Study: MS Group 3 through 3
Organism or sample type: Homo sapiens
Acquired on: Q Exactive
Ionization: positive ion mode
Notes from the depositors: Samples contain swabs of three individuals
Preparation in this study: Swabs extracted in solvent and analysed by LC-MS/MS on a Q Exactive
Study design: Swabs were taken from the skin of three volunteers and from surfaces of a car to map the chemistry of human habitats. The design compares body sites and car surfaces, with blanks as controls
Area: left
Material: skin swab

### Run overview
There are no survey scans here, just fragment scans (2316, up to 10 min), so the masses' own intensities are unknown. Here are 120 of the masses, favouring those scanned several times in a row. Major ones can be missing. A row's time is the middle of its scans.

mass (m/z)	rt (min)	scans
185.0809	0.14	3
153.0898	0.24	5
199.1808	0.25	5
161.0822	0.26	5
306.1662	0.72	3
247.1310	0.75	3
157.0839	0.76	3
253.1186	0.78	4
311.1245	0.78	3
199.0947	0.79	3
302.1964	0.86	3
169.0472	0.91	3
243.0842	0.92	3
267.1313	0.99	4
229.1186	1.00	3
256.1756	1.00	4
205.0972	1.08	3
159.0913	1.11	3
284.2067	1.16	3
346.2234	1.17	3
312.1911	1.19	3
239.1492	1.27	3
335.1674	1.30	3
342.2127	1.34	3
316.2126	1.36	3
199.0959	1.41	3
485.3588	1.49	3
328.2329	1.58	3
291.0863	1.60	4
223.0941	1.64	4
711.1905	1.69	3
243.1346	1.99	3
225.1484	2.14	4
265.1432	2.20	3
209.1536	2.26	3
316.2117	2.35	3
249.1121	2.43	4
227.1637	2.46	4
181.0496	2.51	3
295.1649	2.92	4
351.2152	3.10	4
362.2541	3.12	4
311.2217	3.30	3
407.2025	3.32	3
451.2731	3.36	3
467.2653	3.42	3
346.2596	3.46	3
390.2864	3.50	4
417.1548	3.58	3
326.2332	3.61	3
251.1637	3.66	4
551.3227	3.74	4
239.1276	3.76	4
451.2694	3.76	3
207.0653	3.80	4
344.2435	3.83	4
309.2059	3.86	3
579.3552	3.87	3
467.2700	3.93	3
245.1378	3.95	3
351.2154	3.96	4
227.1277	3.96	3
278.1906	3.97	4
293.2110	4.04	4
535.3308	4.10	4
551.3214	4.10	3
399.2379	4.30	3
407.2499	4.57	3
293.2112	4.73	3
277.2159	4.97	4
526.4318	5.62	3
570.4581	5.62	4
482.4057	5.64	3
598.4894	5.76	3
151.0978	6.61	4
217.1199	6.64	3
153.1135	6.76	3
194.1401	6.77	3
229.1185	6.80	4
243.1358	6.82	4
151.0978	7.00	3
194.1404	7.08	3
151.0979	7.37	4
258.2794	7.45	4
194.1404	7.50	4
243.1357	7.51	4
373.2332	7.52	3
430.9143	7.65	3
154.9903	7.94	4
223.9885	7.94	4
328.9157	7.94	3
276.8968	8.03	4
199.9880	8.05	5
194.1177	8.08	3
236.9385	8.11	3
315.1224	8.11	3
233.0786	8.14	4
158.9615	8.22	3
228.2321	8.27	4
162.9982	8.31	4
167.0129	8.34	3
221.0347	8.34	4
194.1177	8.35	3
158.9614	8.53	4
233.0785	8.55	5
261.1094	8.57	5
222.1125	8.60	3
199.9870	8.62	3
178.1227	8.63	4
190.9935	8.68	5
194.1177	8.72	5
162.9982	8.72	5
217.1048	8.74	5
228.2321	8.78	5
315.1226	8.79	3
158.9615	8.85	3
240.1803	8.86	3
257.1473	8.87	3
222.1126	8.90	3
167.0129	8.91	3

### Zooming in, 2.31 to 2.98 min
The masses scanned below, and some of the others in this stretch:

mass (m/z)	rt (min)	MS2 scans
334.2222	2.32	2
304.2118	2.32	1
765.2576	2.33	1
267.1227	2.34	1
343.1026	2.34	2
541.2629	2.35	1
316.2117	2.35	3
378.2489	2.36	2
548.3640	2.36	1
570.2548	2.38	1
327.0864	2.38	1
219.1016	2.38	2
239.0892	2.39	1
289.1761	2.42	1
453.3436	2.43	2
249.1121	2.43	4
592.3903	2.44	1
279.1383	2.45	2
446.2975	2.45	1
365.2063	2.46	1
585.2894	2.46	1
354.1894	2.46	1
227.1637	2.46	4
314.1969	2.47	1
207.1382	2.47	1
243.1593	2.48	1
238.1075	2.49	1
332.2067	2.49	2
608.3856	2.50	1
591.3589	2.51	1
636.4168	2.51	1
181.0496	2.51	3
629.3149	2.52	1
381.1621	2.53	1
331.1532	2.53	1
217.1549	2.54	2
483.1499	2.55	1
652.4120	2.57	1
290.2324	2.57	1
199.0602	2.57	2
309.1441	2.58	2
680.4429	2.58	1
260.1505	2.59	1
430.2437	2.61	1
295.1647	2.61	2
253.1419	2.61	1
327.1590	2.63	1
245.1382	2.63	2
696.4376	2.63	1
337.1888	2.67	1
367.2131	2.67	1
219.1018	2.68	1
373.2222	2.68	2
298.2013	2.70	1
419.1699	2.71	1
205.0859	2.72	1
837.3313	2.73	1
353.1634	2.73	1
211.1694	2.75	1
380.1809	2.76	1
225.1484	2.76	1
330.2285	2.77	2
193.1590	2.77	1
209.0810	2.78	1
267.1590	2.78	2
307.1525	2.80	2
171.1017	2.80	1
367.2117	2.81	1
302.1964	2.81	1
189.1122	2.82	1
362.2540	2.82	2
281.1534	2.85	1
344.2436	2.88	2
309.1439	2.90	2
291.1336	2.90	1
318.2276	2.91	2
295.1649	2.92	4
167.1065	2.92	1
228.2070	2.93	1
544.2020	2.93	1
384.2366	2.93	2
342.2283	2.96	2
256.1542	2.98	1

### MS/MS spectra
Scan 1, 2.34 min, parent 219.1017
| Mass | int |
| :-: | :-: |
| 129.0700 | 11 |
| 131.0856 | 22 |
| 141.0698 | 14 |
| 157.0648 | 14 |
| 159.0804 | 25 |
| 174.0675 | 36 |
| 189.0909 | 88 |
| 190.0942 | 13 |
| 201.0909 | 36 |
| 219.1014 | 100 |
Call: Composition C13H15O3+; not identified further. May be an in-source fragment. (p = 1.00).
Assigned peaks: 219.1014: precursor; 201.0909: C13H13O2+ (loss of H2O); 189.0909: C12H13O2+ (loss of CH2O); 174.0675: C11H10O2+•; 159.0804: C11H11O+ (loss of C2H4O2); 157.0648: C11H9O+ (loss of C2H6O2); 141.0698: C11H9+ (loss of C2H6O3); 131.0856: C10H11+ (loss of C3H4O3); 129.0700: C10H9+ (loss of C3H6O3)

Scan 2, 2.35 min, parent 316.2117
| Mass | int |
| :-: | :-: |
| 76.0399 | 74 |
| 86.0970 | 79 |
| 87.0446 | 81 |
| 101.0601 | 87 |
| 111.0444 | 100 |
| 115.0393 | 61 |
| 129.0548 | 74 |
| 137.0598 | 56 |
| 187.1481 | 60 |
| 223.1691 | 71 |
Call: C16H30NO5+; most likely C16H29NO5 as [M+H]+. No structure assigned. (p = 0.95). Class: Carboxylic acids and derivatives.
Candidates for C16H29NO5 [M+H]+, with the chance of each: 14-(carboxymethylamino)-14-oxotetradecanoic acid, O=C(O)CCCCCCCCCCCCC(=O)NCC(=O)O (in silico), p=0.19; other, p=0.81
Assigned peaks: 223.1691: C14H23O2+ (loss of C2H7NO3); 187.1481: C14H19+; 137.0598: C8H9O2+; 129.0548: C6H9O3+; 115.0393: C5H7O3+; 111.0444: C6H7O2+; 101.0601: C5H9O2+; 87.0446: C4H7O2+; 86.0970: C5H12N+; 76.0399: C2H6NO2+

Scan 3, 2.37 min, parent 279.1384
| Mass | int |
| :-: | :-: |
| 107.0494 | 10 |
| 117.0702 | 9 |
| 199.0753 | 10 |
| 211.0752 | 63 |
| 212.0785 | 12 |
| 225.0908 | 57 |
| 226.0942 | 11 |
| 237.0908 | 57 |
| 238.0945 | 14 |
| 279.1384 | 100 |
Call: Composition C19H19O2+; not identified further. (p = 0.99).
Assigned peaks: 279.1384: precursor; 237.0908: C16H13O2+ (loss of C3H6); 225.0908: C15H13O2+ (loss of C4H6); 211.0752: C14H11O2+ (loss of C5H8); 199.0753: C13H11O2+ (loss of C6H8); 117.0702: C9H9+; 107.0494: C7H7O+

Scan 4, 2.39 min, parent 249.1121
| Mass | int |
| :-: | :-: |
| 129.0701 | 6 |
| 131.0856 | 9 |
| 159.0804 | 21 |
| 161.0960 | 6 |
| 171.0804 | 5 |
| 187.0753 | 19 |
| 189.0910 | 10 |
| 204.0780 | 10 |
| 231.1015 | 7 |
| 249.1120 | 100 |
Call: Composition C14H17O4+; not identified further. May be an in-source fragment. (p = 1.00).
Assigned peaks: 249.1120: precursor; 231.1015: C14H15O3+ (loss of H2O); 204.0780: C12H12O3+•; 189.0910: C12H13O2+ (loss of C2H4O2); 187.0753: C12H11O2+ (loss of C2H6O2); 171.0804: C12H11O+ (loss of C2H6O3); 161.0960: C11H13O+ (loss of C3H4O3); 159.0804: C11H11O+ (loss of C3H6O3); 131.0856: C10H11+; 129.0701: C10H9+

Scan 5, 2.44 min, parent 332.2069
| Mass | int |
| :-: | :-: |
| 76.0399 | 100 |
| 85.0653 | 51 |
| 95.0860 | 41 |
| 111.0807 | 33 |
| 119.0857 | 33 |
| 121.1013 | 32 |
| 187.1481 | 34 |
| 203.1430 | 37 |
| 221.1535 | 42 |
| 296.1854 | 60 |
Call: C16H30NO6+; most likely C16H29NO6 as [M+H]+. No structure assigned. (p = 0.93).
Assigned peaks: 296.1854: C16H26NO4+ (loss of 2 H2O); 221.1535: C14H21O2+; 203.1430: C14H19O+; 187.1481: C14H19+; 121.1013: C9H13+; 119.0857: C9H11+; 111.0807: C7H11O+; 95.0860: C7H11+; 85.0653: C5H9O+; 76.0399: C2H6NO2+

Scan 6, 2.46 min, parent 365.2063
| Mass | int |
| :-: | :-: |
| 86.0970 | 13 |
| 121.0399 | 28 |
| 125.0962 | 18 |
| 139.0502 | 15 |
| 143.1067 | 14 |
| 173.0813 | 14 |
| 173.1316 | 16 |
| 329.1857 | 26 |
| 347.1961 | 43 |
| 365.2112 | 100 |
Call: Losses from the precursor: H2O to 347.1961, 2 H2O to 329.1857. Candidate ion formulas, none certain: C19H29N2O5+ 0.88. If right, neutral C19H28N2O5, [M+H]+. Under C19H29N2O5+: assigned product ions: 347.1961 C19H27N2O4+, 329.1857 C19H25N2O3+, 173.0813 C8H13O4+, 143.1067 C8H15O2+, 139.0502 C6H7N2O2+, 125.0962 C8H13O+, 121.0399 C6H5N2O+, 86.0970 C5H12N+. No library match.

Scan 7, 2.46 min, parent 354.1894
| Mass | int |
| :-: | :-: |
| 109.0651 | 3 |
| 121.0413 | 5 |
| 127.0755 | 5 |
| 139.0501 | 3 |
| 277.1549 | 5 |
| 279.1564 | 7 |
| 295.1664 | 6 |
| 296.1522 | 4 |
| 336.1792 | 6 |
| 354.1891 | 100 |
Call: Elutes with scan 5, and the two masses fit one molecule, C16H29NO6, as [M+H]+ there and [M+Na]+ here. That would make the ion C16H29NNaO6+.
Assigned peaks: 354.1891: precursor; 336.1792: C16H27NNaO5+ (loss of H2O); 279.1564: C14H24NaO4+ (loss of C2H5NO2); 127.0755: C7H11O2+; 109.0651: C7H9O+

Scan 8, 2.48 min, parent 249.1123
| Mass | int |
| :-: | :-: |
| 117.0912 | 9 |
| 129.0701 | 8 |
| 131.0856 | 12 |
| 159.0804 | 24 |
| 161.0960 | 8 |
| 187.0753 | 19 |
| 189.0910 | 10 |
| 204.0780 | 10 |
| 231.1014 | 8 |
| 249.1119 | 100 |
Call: Composition C14H17O4+; not identified further. (p = 1.00).
Assigned peaks: 249.1119: precursor; 231.1014: C14H15O3+ (loss of H2O); 204.0780: C12H12O3+•; 189.0910: C12H13O2+ (loss of C2H4O2); 187.0753: C12H11O2+ (loss of C2H6O2); 161.0960: C11H13O+ (loss of C3H4O3); 159.0804: C11H11O+ (loss of C3H6O3); 131.0856: C10H11+; 129.0701: C10H9+; 117.0912: C6H13O2+

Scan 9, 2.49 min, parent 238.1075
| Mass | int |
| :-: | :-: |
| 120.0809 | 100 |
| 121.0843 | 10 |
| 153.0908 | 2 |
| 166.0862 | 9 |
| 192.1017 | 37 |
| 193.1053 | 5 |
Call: [M+H]+ of C12H15NO4; best candidate, uncertain: N-lactoyl-phenylalanine, CC(O)C(=O)NC(Cc1ccccc1)C(=O)O. (p = 0.60). Class: Carboxylic acids and derivatives.
Candidates for C12H15NO4 [M+H]+, with the chance of each: N-lactoyl-phenylalanine, CC(O)C(=O)NC(Cc1ccccc1)C(=O)O, p=0.60; 3-hydroxypropionyl phenylalanine, O=C(CCO)NC(Cc1ccccc1)C(=O)O, p=0.07; other, p=0.33
Assigned peaks: 192.1017: C11H14NO2+ (loss of CH2O2); 166.0862: C9H12NO2+ (loss of C3H4O2); 120.0809: C8H10N+

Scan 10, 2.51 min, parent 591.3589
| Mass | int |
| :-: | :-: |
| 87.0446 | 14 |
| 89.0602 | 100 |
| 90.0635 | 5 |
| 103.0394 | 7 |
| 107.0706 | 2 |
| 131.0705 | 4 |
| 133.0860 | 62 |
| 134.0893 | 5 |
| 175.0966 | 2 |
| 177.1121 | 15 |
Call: Level 2: HO-PEG13-OH | C26H54O14 | [M+H]+ | OCCOCCOCCOCCOCCOCCOCCOCCOCCOCCOCCOCCOCCO.
Assigned peaks: 177.1121: C8H17O4+ (piece *CCOCCOCCOCCO); 175.0966: C8H15O4+; 133.0860: C6H13O3+ (piece *CCOCCOCCO); 131.0705: C6H11O3+; 89.0602: C4H9O2+ (piece *CCOCCO); 87.0446: C4H7O2+

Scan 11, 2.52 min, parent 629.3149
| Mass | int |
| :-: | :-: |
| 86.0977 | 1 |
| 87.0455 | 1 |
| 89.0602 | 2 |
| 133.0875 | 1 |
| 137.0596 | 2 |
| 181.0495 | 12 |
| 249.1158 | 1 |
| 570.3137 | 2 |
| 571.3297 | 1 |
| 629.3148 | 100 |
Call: Comes out with scan 10, and the two masses fit one molecule, C26H54O14, as [M+H]+ there and [M+K]+ here. Without that clue: Small ions: 89.0602 C4H9O2+. No confident formula. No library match.

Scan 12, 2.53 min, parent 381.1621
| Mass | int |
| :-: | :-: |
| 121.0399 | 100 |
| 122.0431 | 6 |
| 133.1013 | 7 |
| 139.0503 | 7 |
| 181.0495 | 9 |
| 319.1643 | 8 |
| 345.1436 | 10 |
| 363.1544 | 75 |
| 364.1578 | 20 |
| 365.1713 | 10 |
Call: Small ions: 139.0503 C6H7N2O2+, 133.1013 C10H13+. No confident formula. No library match.

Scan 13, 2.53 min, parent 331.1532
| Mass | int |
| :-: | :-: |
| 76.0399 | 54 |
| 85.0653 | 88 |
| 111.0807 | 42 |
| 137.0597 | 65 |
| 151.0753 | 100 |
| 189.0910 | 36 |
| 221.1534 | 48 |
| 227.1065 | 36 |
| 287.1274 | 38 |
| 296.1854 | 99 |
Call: C19H23O5+; most likely C19H22O5 as [M+H]+. No structure assigned. A better scan would help confirm this. (p = 0.72).
Assigned peaks: 287.1274: C17H19O4+ (loss of C2H4O); 227.1065: C15H15O2+; 189.0910: C12H13O2+; 151.0753: C9H11O2+; 137.0597: C8H9O2+; 111.0807: C7H11O+; 85.0653: C5H9O+

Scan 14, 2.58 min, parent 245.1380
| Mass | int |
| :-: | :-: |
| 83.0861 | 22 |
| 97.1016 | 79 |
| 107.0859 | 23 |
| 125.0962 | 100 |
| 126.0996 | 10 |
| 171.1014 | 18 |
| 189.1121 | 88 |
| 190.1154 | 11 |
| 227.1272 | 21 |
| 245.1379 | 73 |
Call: Composition C12H21O5+; not identified further. (p = 0.99).
Assigned peaks: 245.1379: precursor; 189.1121: C9H17O4+ (loss of C3H4O); 171.1014: C9H15O3+ (loss of C3H6O2); 125.0962: C8H13O+; 107.0859: C8H11+; 97.1016: C7H13+; 83.0861: C6H11+

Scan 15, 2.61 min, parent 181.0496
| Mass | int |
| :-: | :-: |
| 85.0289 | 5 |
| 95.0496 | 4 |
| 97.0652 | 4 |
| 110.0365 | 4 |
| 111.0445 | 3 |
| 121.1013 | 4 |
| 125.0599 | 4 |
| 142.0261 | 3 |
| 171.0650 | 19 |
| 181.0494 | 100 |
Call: Composition C9H9O4+; not identified further. May be an in-source fragment. (p = 1.00).
Assigned peaks: 181.0494: precursor; 142.0261: C6H6O4+•; 125.0599: C7H9O2+ (loss of C2O2); 111.0445: C6H7O2+ (loss of C3H2O2); 110.0365: C6H6O2+•; 97.0652: C6H9O+ (loss of C3O3); 95.0496: C6H7O+ (loss of C3H2O3); 85.0289: C4H5O2+ (loss of C5H4O2)

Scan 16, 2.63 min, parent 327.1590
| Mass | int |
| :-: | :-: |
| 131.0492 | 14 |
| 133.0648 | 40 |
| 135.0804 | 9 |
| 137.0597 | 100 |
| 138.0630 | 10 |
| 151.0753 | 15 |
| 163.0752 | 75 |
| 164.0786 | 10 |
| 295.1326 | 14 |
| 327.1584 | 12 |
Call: Composition C20H23O4+; not identified further. (p = 1.00).
Assigned peaks: 327.1584: precursor; 295.1326: C19H19O3+ (loss of CH4O); 163.0752: C10H11O2+; 151.0753: C9H11O2+; 137.0597: C8H9O2+; 135.0804: C9H11O+; 133.0648: C9H9O+; 131.0492: C9H7O+

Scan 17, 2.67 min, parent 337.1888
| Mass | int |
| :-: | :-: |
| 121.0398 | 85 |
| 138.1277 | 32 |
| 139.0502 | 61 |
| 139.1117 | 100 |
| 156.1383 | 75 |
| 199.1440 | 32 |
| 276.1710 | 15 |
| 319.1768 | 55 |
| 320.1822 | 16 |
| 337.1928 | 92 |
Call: Small ions: 139.0502 C6H7N2O2+, 138.1277 C9H16N+. Candidate ion formulas, none certain: C19H26N2NaO2+ 0.10. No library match.

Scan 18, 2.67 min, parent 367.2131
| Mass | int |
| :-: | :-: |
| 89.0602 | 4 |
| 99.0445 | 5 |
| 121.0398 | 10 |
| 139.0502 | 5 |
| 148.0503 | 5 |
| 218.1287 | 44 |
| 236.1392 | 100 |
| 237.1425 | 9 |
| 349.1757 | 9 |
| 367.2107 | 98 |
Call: Best ion formula, uncertain: C20H31O6+. A better scan would help confirm this.

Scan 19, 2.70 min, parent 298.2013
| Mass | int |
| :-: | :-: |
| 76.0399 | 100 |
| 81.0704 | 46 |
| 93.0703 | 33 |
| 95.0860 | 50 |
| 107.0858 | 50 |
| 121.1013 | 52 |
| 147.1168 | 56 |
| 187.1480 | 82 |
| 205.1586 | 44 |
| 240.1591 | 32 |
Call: Tentatively the lipid FA 14:2;O amide of glycine (C16H27NO4, [M+H]+). (p = 0.55).
Assigned peaks: 240.1591: C13H22NO3+ (loss of C3H6O); 205.1586: C14H21O+ (loss of C2H7NO3); 187.1480: C14H19+; 147.1168: C11H15+; 121.1013: C9H13+; 107.0858: C8H11+; 95.0860: C7H11+; 93.0703: C7H9+; 81.0704: C6H9+; 76.0399: C2H6NO2+

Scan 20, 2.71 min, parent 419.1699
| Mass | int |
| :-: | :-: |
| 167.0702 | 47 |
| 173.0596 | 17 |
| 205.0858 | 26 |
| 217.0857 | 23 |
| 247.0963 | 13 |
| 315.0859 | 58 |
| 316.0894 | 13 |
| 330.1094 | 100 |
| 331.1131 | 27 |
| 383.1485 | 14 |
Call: [M+H]+ of C22H26O8; probably syringaresinol, COc1cc(C2OCC3C(c4cc(OC)c(O)c(OC)c4)OCC23)cc(OC)c1O or a near isomer. (p = 0.80).
Candidates for C22H26O8 [M+H]+, with the chance of each: syringaresinol, COc1cc(C2OCC3C(c4cc(OC)c(O)c(OC)c4)OCC23)cc(OC)c1O, p=0.44; other, p=0.56
Assigned peaks: 383.1485: C22H23O6+ (loss of 2 H2O); 330.1094: C18H18O6+•; 315.0859: C17H15O6+; 247.0963: C14H15O4+; 217.0857: C13H13O3+; 205.0858: C12H13O3+; 173.0596: C11H9O2+; 167.0702: C9H11O3+

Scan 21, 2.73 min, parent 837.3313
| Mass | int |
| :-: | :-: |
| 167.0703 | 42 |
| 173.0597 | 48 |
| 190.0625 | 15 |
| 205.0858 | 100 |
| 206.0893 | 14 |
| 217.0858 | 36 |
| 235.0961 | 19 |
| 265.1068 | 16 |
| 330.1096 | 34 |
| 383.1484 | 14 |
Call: Comes out with scan 20, and together they fit one molecule, C22H26O8, as [M+H]+ there and [2M+H]+ here. The ion is then C44H53O16+.
Assigned peaks: 383.1484: C22H23O6+; 330.1096: C18H18O6+•; 265.1068: C14H17O5+; 235.0961: C13H15O4+; 217.0858: C13H13O3+; 205.0858: C12H13O3+; 190.0625: C11H10O3+•; 173.0597: C11H9O2+; 167.0703: C9H11O3+

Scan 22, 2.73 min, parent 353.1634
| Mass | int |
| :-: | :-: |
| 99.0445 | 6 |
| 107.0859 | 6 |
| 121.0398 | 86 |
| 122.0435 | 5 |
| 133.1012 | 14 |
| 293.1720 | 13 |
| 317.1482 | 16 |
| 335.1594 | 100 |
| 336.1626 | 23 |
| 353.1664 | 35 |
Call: Small ions: 133.1012 C10H13+, 107.0859 C8H11+, 99.0445 C5H7O2+. No confident formula. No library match.

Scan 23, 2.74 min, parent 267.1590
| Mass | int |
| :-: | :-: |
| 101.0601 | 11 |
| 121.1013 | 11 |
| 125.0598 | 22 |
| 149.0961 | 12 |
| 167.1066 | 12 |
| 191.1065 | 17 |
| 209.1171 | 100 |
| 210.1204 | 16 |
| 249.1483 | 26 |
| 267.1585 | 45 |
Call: Composition C15H23O4+; not identified further. (p = 1.00).
Assigned peaks: 267.1585: precursor; 249.1483: C15H21O3+ (loss of H2O); 209.1171: C12H17O3+ (loss of C3H6O); 191.1065: C12H15O2+ (loss of C3H8O2); 167.1066: C10H15O2+; 149.0961: C10H13O+; 125.0598: C7H9O2+; 121.1013: C9H13+; 101.0601: C5H9O2+

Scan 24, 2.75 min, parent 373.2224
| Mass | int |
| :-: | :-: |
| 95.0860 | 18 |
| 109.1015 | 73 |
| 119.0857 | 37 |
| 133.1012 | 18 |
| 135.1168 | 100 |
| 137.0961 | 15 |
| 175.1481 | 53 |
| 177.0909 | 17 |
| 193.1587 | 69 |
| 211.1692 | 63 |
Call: C19H33O7+; most likely C19H32O7 as [M+H]+. No structure assigned. (p = 0.98). Class: Fatty Acyls.
Candidates for C19H32O7 [M+H]+, with the chance of each: CC1=CC(=O)CC(C)(C)C1CCC(C)OC1OC(CO)C(O)C(O)C1O, p=0.12; other, p=0.88
Assigned peaks: 211.1692: C13H23O2+; 193.1587: C13H21O+; 177.0909: C11H13O2+; 175.1481: C13H19+; 137.0961: C9H13O+; 135.1168: C10H15+; 133.1012: C10H13+; 119.0857: C9H11+; 109.1015: C8H13+; 95.0860: C7H11+

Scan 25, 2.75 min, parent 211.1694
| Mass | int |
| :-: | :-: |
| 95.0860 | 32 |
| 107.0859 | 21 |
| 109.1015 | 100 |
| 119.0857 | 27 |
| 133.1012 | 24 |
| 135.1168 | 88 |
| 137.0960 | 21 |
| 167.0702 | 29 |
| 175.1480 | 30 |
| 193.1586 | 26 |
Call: Composition C13H23O2+; not identified further. (p = 1.00).
Assigned peaks: 193.1586: C13H21O+ (loss of H2O); 175.1480: C13H19+ (loss of 2 H2O); 137.0960: C9H13O+ (loss of C4H10O); 135.1168: C10H15+ (loss of C3H8O2); 133.1012: C10H13+; 109.1015: C8H13+; 107.0859: C8H11+; 95.0860: C7H11+

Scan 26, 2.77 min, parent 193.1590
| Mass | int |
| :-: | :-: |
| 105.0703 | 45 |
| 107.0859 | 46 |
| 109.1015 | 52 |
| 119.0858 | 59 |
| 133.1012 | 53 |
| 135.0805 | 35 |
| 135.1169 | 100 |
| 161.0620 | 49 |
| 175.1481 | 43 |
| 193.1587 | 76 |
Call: Composition C13H21O+; not identified further. (p = 1.00).
Assigned peaks: 193.1587: precursor; 175.1481: C13H19+ (loss of H2O); 135.1169: C10H15+ (loss of C3H6O); 135.0805: C9H11O+ (loss of C4H10); 133.1012: C10H13+ (loss of C3H8O); 119.0858: C9H11+ (loss of C4H10O); 109.1015: C8H13+ (loss of C5H8O); 107.0859: C8H11+ (loss of C5H10O); 105.0703: C8H9+ (loss of C5H12O)

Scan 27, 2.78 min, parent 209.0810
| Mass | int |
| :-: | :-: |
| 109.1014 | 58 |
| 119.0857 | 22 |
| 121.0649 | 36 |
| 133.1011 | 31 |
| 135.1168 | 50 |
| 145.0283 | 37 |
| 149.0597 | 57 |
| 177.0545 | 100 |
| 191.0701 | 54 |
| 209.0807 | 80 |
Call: Composition C11H13O4+; not identified further. (p = 1.00).
Assigned peaks: 209.0807: precursor; 191.0701: C11H11O3+ (loss of H2O); 177.0545: C10H9O3+ (loss of CH4O); 149.0597: C9H9O2+ (loss of C2H4O2); 145.0283: C9H5O2+; 121.0649: C8H9O+ (loss of C3H4O3); 119.0857: C9H11+ (loss of C2H2O4); 109.1014: C8H13+ (loss of C3O4)

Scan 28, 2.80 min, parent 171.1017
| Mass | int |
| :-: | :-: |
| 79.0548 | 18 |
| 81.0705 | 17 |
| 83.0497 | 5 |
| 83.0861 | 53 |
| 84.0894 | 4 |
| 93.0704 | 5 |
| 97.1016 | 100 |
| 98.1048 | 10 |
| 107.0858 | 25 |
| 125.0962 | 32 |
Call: Composition C9H15O3+; not identified further. (p = 1.00).
Assigned peaks: 125.0962: C8H13O+ (loss of CH2O2); 107.0858: C8H11+ (loss of CH2O2 + H2O); 97.1016: C7H13+ (loss of C2H2O3); 93.0704: C7H9+ (loss of C2H6O3); 83.0861: C6H11+ (loss of C3H4O3); 83.0497: C5H7O+ (loss of C4H8O2); 81.0705: C6H9+ (loss of C3H6O3); 79.0548: C6H7+ (loss of C3H8O3)

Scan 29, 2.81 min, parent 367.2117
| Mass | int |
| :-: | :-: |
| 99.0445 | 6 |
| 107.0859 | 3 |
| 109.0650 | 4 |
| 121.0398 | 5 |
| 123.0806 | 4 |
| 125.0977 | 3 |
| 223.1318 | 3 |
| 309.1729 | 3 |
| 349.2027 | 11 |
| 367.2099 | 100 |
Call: Best ion formula, uncertain: C18H32NaO6+. (p = 0.77).
Assigned peaks: 367.2099: precursor; 223.1318: C11H20NaO3+; 109.0650: C7H9O+; 107.0859: C8H11+; 99.0445: C5H7O2+

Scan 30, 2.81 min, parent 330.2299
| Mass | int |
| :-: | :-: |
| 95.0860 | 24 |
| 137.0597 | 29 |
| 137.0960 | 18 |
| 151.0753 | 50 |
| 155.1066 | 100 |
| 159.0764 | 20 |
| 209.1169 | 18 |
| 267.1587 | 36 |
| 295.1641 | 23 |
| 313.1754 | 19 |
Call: Small ions: 95.0860 C7H11+. No confident formula. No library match.

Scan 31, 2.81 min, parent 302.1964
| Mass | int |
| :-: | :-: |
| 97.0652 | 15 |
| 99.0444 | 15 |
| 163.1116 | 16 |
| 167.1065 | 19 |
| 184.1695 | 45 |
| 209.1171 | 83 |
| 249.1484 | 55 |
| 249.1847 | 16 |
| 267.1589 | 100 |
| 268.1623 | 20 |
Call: Composition C15H28NO5+; not identified further. (p = 1.00).
Assigned peaks: 267.1589: C15H23O4+ (loss of H2O + NH3); 249.1484: C15H21O3+ (loss of 2 H2O + NH3); 209.1171: C12H17O3+; 184.1695: C11H22NO+; 167.1065: C10H15O2+; 163.1116: C11H15O+; 99.0444: C5H7O2+; 97.0652: C6H9O+

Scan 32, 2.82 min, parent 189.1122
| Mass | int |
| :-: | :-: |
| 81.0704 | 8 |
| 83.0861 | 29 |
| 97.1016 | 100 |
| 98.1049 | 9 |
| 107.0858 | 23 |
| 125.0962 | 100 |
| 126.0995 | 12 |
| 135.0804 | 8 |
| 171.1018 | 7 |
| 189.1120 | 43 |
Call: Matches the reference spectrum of Azelaic acid. Formula C9H16O4, ion [M+H]+, structure C(CCCCCC(=O)O)CC(=O)O. (Lipids and lipid-like molecules > Fatty Acyls).
Assigned peaks: 189.1120: precursor; 171.1018: C9H15O3+ (loss of H2O); 135.0804: C9H11O+ (loss of 3 H2O); 125.0962: C8H13O+ (loss of CH2O2 + H2O); 107.0858: C8H11+; 97.1016: C7H13+ (loss of C2H4O4); 83.0861: C6H11+; 81.0704: C6H9+

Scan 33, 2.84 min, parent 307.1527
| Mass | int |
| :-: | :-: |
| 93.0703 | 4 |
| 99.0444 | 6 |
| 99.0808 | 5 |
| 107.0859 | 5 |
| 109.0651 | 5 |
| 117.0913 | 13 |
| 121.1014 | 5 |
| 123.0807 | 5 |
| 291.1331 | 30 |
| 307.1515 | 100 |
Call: Best ion formula, uncertain: C15H24NaO5+. A better scan would help confirm this. (p = 0.72).
Assigned peaks: 307.1515: precursor; 121.1014: C9H13+; 117.0913: C6H13O2+; 109.0651: C7H9O+; 107.0859: C8H11+; 99.0808: C6H11O+; 99.0444: C5H7O2+; 93.0703: C7H9+

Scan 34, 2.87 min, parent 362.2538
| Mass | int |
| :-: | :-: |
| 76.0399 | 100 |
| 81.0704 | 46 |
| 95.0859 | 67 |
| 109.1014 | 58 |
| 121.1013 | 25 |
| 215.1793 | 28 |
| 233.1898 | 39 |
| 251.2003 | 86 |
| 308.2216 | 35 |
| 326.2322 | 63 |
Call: C18H36NO6+; most likely C18H35NO6 as [M+H]+. No structure assigned. (p = 0.99). Class: Carboxylic acids and derivatives.
Candidates for C18H35NO6 [M+H]+, with the chance of each: O=C(O)CNC(=O)CCCCCCCC(O)C(O)CCCCCCO (in silico), p=0.16; other, p=0.84
Assigned peaks: 326.2322: C18H32NO4+ (loss of 2 H2O); 308.2216: C18H30NO3+ (loss of 3 H2O); 251.2003: C16H27O2+; 233.1898: C16H25O+; 215.1793: C16H23+; 121.1013: C9H13+; 109.1014: C8H13+; 95.0859: C7H11+; 81.0704: C6H9+; 76.0399: C2H6NO2+

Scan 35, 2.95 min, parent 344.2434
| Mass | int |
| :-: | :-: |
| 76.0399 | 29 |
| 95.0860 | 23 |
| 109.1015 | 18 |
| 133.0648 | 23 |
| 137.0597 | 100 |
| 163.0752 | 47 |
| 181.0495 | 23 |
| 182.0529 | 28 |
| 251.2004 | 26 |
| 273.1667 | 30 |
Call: C18H34NO5+; most likely C18H33NO5 as [M+H]+. No structure assigned. (p = 0.94). Class: Carboxylic acids and derivatives.
Candidates for C18H33NO5 [M+H]+, with the chance of each: O=C(O)CNC(=O)CCCCCCCCC(=O)CCCCCCO (in silico), p=0.13; other, p=0.87
Assigned peaks: 251.2004: C16H27O2+ (loss of C2H7NO3); 181.0495: C9H9O4+; 163.0752: C10H11O2+; 137.0597: C8H9O2+; 133.0648: C9H9O+; 109.1015: C8H13+; 95.0860: C7H11+; 76.0399: C2H6NO2+

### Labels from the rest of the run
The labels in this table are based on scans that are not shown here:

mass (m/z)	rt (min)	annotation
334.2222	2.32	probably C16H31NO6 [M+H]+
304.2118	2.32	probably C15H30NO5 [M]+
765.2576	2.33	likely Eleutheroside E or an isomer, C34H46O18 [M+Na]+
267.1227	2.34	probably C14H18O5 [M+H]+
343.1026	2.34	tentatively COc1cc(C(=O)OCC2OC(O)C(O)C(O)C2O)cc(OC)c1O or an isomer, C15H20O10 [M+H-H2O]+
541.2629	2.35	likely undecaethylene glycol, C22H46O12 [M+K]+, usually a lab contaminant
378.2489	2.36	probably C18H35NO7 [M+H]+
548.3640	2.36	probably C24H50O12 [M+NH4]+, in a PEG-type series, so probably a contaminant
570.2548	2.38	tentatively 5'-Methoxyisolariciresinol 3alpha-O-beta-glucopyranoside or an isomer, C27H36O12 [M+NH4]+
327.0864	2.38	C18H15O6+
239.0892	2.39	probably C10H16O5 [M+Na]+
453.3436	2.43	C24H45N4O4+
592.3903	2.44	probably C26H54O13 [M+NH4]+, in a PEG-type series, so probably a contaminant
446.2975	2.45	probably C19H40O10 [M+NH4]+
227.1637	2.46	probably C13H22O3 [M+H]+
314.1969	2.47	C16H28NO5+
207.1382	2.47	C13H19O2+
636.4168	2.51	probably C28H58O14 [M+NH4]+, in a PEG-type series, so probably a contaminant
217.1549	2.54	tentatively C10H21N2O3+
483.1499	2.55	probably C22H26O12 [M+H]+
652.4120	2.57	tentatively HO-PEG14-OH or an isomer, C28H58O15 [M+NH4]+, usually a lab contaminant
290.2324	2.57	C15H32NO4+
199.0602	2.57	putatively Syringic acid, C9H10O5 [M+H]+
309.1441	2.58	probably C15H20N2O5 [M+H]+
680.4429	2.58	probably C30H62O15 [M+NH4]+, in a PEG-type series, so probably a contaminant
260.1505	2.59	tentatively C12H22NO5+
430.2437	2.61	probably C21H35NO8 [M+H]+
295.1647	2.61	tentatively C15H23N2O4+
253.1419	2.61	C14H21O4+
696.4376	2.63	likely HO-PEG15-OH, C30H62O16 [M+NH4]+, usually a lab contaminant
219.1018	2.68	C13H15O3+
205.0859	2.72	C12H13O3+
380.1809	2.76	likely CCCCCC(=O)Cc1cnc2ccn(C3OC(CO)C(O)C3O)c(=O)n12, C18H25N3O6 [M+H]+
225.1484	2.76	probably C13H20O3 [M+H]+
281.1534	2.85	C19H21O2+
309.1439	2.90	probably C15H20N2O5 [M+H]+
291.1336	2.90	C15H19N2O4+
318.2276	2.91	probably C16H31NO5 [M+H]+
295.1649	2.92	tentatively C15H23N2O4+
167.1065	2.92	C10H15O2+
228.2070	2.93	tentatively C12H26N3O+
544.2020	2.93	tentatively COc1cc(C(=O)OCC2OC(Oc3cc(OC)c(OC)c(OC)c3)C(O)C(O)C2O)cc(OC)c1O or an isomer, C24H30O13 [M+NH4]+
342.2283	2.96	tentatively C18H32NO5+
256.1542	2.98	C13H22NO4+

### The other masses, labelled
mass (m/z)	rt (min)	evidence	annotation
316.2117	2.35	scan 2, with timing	probably [M+H-H2O]+ of the molecule that gives 334.2222 (C16H31NO6)
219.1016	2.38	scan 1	C13H15O3+
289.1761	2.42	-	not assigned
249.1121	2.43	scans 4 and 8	C14H17O4+
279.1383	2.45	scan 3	C19H19O2+
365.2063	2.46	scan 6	not assigned
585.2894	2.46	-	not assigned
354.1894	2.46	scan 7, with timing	probably [M+Na]+ of the molecule that gives 332.2067 (C16H29NO6)
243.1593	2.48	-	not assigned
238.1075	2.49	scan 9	tentatively N-lactoyl-phenylalanine, C12H15NO4 [M+H]+
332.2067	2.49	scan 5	probably C16H29NO6 [M+H]+
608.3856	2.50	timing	probably [M+NH4]+ of the molecule that gives 591.3589 (putatively HO-PEG13-OH), usually a lab contaminant
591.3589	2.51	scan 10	putatively HO-PEG13-OH, C26H54O14 [M+H]+, usually a lab contaminant
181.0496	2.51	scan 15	C9H9O4+
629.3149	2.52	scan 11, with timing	probably [M+K]+ of the molecule that gives 591.3589 (putatively HO-PEG13-OH), usually a lab contaminant
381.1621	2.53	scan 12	not assigned
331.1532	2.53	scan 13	probably C19H22O5 [M+H]+
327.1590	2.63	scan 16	C20H23O4+
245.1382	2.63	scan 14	C12H21O5+
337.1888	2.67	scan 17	not assigned
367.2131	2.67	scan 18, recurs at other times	tentatively C20H31O6+ (perhaps background, or a peak's tail)
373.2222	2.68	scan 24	probably C19H32O7 [M+H]+
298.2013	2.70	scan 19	tentatively FA 14:2;O amide of glycine, C16H27NO4 [M+H]+
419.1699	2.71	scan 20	likely syringaresinol or an isomer, C22H26O8 [M+H]+
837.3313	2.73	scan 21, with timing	probably [2M+H]+ of the molecule that gives 419.1699 (likely syringaresinol or an isomer)
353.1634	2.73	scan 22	not assigned
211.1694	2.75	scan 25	C13H23O2+
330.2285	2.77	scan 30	not assigned
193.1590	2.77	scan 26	C13H21O+
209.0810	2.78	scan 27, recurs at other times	C11H13O4+ (perhaps background, or a peak's tail)
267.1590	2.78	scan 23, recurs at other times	C15H23O4+ (perhaps background, or a peak's tail)
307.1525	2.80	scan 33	tentatively C15H24NaO5+
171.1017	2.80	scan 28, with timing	probably [M+H-H2O]+ of the molecule that gives 189.1122 (putatively Azelaic acid)
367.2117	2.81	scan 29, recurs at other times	tentatively C18H32NaO6+ (perhaps background, or a peak's tail)
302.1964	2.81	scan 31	C15H28NO5+
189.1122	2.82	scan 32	putatively Azelaic acid, C9H16O4 [M+H]+
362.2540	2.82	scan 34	probably C18H35NO6 [M+H]+
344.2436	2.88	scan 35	probably C18H33NO5 [M+H]+
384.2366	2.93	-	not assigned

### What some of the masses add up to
- At 2.32 min, 2 masses probably come from one molecule, C16H31NO6: 334.2222 [M+H]+ and 316.2117 [M+H-H2O]+.
- At 2.49 min, 2 masses probably come from one molecule, C16H29NO6: 332.2067 [M+H]+ and 354.1894 [M+Na]+.
- At 2.51 min, 3 masses probably come from one molecule, putatively HO-PEG13-OH (C26H54O14), usually a lab contaminant: 591.3589 [M+H]+, 608.3856 [M+NH4]+ and 629.3149 [M+K]+.
- At 2.71 min, 2 masses probably come from one molecule, likely syringaresinol or an isomer (C22H26O8): 419.1699 [M+H]+ and 837.3313 [2M+H]+.
- At 2.82 min, 2 masses probably come from one molecule, putatively Azelaic acid (C9H16O4): 189.1122 [M+H]+ and 171.1017 [M+H-H2O]+.